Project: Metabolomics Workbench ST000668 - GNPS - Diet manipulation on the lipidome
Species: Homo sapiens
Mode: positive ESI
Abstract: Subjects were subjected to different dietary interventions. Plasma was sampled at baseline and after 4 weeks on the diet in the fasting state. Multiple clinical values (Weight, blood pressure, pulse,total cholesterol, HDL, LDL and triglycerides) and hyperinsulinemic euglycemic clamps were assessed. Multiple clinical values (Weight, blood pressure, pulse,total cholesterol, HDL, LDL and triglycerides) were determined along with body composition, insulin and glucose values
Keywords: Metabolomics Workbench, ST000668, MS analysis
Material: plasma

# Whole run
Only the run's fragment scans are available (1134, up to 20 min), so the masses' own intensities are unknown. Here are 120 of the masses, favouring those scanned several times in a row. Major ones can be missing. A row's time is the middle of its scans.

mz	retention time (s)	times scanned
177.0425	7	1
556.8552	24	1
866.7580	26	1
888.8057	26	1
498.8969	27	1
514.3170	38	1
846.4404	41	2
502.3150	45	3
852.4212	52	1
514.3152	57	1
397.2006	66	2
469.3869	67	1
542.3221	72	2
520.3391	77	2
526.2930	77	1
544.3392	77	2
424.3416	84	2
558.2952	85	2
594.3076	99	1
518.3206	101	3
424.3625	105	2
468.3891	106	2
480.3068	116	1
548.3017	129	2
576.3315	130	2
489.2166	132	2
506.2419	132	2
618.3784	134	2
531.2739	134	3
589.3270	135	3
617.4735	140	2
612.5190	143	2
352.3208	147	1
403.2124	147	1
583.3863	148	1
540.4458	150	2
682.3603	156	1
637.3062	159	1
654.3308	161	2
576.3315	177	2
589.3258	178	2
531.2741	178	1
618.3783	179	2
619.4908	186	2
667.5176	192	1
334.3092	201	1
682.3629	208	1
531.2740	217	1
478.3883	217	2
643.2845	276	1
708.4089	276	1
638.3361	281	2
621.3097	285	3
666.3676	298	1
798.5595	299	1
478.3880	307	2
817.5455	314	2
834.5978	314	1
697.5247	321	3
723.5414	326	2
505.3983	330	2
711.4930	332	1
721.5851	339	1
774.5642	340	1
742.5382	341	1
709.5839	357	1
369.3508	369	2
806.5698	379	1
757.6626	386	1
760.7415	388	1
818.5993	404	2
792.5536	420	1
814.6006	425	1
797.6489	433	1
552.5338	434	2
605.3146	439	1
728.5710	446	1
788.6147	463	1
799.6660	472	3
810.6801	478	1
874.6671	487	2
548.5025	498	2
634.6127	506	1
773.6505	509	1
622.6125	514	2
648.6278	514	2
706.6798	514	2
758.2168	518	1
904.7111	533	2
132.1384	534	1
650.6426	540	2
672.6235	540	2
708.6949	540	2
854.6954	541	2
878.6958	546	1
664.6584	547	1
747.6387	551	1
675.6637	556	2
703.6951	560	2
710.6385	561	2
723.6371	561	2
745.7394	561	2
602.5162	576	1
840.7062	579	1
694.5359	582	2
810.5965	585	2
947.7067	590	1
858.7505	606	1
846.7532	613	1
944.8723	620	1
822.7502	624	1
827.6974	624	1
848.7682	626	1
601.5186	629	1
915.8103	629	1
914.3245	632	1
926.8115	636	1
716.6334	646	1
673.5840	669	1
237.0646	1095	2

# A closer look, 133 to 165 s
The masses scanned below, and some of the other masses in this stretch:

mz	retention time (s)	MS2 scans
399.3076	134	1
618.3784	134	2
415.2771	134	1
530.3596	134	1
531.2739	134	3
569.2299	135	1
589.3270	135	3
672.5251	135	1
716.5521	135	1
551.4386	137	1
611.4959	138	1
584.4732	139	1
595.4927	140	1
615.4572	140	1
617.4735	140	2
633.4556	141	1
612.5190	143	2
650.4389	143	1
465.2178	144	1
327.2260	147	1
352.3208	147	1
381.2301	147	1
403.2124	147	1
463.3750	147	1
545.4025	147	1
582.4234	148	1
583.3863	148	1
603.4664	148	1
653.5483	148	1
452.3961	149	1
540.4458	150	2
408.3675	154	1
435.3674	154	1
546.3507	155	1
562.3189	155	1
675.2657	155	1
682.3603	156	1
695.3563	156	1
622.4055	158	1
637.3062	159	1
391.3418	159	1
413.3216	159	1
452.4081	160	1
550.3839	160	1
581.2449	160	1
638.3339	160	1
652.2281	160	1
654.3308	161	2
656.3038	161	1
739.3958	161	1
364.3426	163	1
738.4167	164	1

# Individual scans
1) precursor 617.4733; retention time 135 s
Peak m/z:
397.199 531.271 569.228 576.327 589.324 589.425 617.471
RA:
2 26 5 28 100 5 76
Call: Tentative composition C36H66NaO6+. This ion alone may not settle the call. Some main peaks are unassigned, so the spectrum may be mixed.

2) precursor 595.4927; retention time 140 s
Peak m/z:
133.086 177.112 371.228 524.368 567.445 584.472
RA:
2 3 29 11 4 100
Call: Composition C36H67O6+; not identified further. This ion alone may not settle the call. Some main peaks are unassigned, so the spectrum may be mixed.

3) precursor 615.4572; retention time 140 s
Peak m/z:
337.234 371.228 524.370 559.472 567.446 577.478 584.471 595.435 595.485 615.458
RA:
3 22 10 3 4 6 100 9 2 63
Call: Tentative composition C36H64NaO6+. This ion alone may not settle the call. Some main peaks are unassigned, so the spectrum may be mixed.

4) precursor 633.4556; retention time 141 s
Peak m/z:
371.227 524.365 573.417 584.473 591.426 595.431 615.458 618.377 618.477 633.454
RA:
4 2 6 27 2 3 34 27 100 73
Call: Tentative composition C32H66NaO10+. This ion alone may not settle the call. Some main peaks are unassigned, so the spectrum may be mixed.

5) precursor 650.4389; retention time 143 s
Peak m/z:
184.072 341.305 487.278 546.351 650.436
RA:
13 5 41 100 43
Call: Likely the lipid PS O-27:1 (C33H64NO9P, [M+H]+). A better scan would help confirm this. Estimated probability 0.76.

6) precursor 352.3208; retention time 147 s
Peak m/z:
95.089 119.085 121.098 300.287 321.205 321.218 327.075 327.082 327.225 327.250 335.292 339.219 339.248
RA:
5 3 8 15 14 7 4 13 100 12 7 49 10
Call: Tentative composition C22H42NO2+. A better scan would help confirm this. Some main peaks are unassigned, so the spectrum may be mixed.

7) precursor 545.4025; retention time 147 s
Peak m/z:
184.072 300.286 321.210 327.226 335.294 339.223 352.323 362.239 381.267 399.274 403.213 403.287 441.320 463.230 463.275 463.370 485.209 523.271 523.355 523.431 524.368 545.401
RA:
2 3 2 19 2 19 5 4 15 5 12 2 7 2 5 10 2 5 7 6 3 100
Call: Tentative composition C28H58NaO8+. This ion alone may not settle the call.

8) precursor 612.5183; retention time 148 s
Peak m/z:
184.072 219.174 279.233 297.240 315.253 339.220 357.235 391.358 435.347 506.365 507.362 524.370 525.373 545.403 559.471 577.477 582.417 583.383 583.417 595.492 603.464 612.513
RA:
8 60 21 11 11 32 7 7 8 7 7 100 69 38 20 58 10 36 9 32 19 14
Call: Losses from the precursor: NH3 to 595.492. Peaks explained: 595.492 C36H67O6+, 219.174 C15H23O+. Tentative composition C36H70NO6+. Some main peaks are unassigned, so the spectrum may be mixed.

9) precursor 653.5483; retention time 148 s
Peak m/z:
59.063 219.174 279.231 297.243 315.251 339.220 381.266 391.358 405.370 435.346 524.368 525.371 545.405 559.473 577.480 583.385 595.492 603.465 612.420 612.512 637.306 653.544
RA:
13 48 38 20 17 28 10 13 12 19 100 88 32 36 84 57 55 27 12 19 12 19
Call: Tentative composition C38H73N2O6+. This ion alone may not settle the call. Estimated probability 0.59.

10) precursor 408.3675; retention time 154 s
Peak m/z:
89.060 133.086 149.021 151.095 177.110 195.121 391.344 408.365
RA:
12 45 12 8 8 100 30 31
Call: Fragment formulas: 195.121 C8H19O5+, 151.095 C6H15O4+. [M+NH4]+ of C22H46O5; a weak lead is 2-[2-[2-(2-tetradecoxyethoxy)ethoxy]ethoxy]ethanol, CCCCCCCCCCCCCCOCCOCCOCCOCCO or something close to it. Estimated probability 0.50.

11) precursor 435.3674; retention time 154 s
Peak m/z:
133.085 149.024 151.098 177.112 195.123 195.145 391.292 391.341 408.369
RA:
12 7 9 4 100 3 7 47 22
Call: Tentative composition C24H51O6+. This ion alone may not settle the call. Estimated probability 0.78.

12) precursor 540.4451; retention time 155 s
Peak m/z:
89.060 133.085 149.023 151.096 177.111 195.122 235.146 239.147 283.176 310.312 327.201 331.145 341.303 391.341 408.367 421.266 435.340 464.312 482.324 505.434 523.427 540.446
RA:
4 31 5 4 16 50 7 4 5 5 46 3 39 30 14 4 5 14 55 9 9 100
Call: Fragments: 327.201 C14H31O8+, 195.122 C8H19O5+. Composition C28H62NO8+; not identified further. Estimated probability 0.94.

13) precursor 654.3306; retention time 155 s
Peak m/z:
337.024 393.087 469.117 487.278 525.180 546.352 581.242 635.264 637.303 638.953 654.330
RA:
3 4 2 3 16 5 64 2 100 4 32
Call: Losses from the precursor: NH3 to 637.303. Fragment formulas: 637.303 C33H51O8P2+, 581.242 C29H43O8P2+. [M+NH4]+ of C33H50O8P2; best candidate, uncertain: CC(C)(C)c1ccc(OP2(=O)OCC3(CO2)COP(=O)(Oc2ccc(C(C)(C)C)cc2C(C)(C)C)OC3)c(C(C)(C)C)c1. Estimated probability 0.63.
Candidates for C33H50O8P2 [M+NH4]+, with the chance of each:
  63% CC(C)(C)c1ccc(OP2(=O)OCC3(CO2)COP(=O)(Oc2ccc(C(C)(C)C)cc2C(C)(C)C)OC3)c(C(C)(C)C)c1
  37% not listed

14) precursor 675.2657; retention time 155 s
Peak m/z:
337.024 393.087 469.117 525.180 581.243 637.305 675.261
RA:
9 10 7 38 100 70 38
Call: Tentative composition C33H50KO8P2+.

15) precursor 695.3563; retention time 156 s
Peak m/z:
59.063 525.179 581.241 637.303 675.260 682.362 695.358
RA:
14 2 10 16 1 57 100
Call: Tentative composition C35H57N2O8P2+. This ion alone may not settle the call.

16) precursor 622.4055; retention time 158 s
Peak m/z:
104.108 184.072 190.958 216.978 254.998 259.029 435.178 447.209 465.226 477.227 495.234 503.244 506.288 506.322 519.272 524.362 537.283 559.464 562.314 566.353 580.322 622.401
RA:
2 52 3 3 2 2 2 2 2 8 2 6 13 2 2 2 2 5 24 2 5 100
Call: Fragment formulas: 506.322 C25H49NO7P+, 506.288 C24H45NO8P+, 465.226 C21H38O9P+, 184.072 C5H15NO4P+. Likely formula C31H60NO9P ([M+H]+, ion C31H61NO9P+). Estimated probability 0.71.

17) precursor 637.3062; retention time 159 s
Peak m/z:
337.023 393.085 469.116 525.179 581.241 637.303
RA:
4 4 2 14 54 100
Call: Comes out with scan 13, and the two masses fit one molecule, C33H50O8P2, as [M+NH4]+ there and [M+H]+ here. The ion is then C33H51O8P2+.

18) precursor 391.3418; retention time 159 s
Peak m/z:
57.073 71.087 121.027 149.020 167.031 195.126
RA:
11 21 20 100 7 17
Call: Tentative composition C22H47O5+. A better scan would help confirm this. Some main peaks are unassigned, so the spectrum may be mixed.

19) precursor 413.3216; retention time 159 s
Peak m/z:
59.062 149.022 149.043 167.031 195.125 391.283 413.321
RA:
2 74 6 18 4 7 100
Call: Tentative composition C22H46NaO5+. This ion alone may not settle the call.

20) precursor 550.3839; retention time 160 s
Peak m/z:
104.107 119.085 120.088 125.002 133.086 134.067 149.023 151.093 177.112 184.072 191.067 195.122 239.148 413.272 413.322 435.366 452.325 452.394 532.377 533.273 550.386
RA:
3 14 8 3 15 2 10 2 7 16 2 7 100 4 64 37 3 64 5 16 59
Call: Tentative composition C28H57NO7P+. A better scan would help confirm this.

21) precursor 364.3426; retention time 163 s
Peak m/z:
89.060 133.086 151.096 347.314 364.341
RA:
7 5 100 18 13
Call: Losses from the precursor: NH3 to 347.314. Assigned ions: 347.314 C20H43O4+, 151.096 C6H15O4+. [M+NH4]+ of C20H42O4; probably 2-[2-(2-tetradecoxyethoxy)ethoxy]ethanol, CCCCCCCCCCCCCCOCCOCCOCCO or a near isomer. Estimated probability 0.72.

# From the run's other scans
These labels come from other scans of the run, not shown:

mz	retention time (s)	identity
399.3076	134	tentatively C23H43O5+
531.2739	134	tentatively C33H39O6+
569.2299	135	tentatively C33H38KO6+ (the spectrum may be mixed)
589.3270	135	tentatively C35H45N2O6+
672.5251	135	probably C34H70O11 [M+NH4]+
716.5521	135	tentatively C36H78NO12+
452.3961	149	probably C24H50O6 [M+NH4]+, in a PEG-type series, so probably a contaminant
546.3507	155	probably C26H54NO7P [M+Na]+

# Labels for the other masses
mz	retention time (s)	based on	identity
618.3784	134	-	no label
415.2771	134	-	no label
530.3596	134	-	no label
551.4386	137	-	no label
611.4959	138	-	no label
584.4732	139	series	probably a PEG-type polymer or detergent, one of a series 44.026 Da apart in neutral mass
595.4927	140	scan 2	probably C36H67O6+ (the spectrum may be mixed)
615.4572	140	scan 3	tentatively C36H64NaO6+ (the spectrum may be mixed)
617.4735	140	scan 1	tentatively C36H66NaO6+ (the spectrum may be mixed)
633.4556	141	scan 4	tentatively C32H66NaO10+ (the spectrum may be mixed)
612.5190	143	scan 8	tentatively C36H70NO6+ (the spectrum may be mixed)
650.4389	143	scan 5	likely PS O-27:1, C33H64NO9P [M+H]+
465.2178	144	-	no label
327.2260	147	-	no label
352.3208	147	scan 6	tentatively C22H42NO2+ (the spectrum may be mixed)
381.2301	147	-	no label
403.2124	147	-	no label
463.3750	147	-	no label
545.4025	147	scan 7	tentatively C28H58NaO8+
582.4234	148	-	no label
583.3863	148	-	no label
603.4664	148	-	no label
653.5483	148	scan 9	tentatively C38H73N2O6+
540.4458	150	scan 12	C28H62NO8+, in a PEG-type series, so probably a contaminant
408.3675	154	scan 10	tentatively 2-[2-[2-(2-tetradecoxyethoxy)ethoxy]ethoxy]ethanol or an isomer, C22H46O5 [M+NH4]+, usually a lab contaminant
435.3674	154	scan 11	tentatively C24H51O6+
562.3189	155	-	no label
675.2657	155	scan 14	tentatively C33H50KO8P2+
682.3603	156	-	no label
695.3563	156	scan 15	tentatively C35H57N2O8P2+
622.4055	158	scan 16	probably C31H60NO9P [M+H]+
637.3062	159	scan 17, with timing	probably [M+H]+ of the molecule that gives 654.3308 (C33H50O8P2), usually a lab contaminant
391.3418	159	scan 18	tentatively C22H47O5+ (the spectrum may be mixed)
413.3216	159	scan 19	tentatively C22H46NaO5+
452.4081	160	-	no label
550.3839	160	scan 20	tentatively C28H57NO7P+
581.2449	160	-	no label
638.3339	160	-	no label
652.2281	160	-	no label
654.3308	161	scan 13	tentatively CC(C)(C)c1ccc(OP2(=O)OCC3(CO2)COP(=O)(Oc2ccc(C(C)(C)C)cc2C(C)(C)C)OC3)c(C(C)(C)C)c1, C33H50O8P2 [M+NH4]+, usually a lab contaminant
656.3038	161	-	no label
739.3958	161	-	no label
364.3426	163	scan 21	likely 2-[2-(2-tetradecoxyethoxy)ethoxy]ethanol or an isomer, C20H42O4 [M+NH4]+, usually a lab contaminant
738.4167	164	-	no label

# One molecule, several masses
- At 161 s, 2 masses probably come from one molecule, tentatively CC(C)(C)c1ccc(OP2(=O)OCC3(CO2)COP(=O)(Oc2ccc(C(C)(C)C)cc2C(C)(C)C)OC3)c(C(C)(C)C)c1 (C33H50O8P2), usually a lab contaminant: 654.3308 [M+NH4]+ and 637.3062 [M+H]+.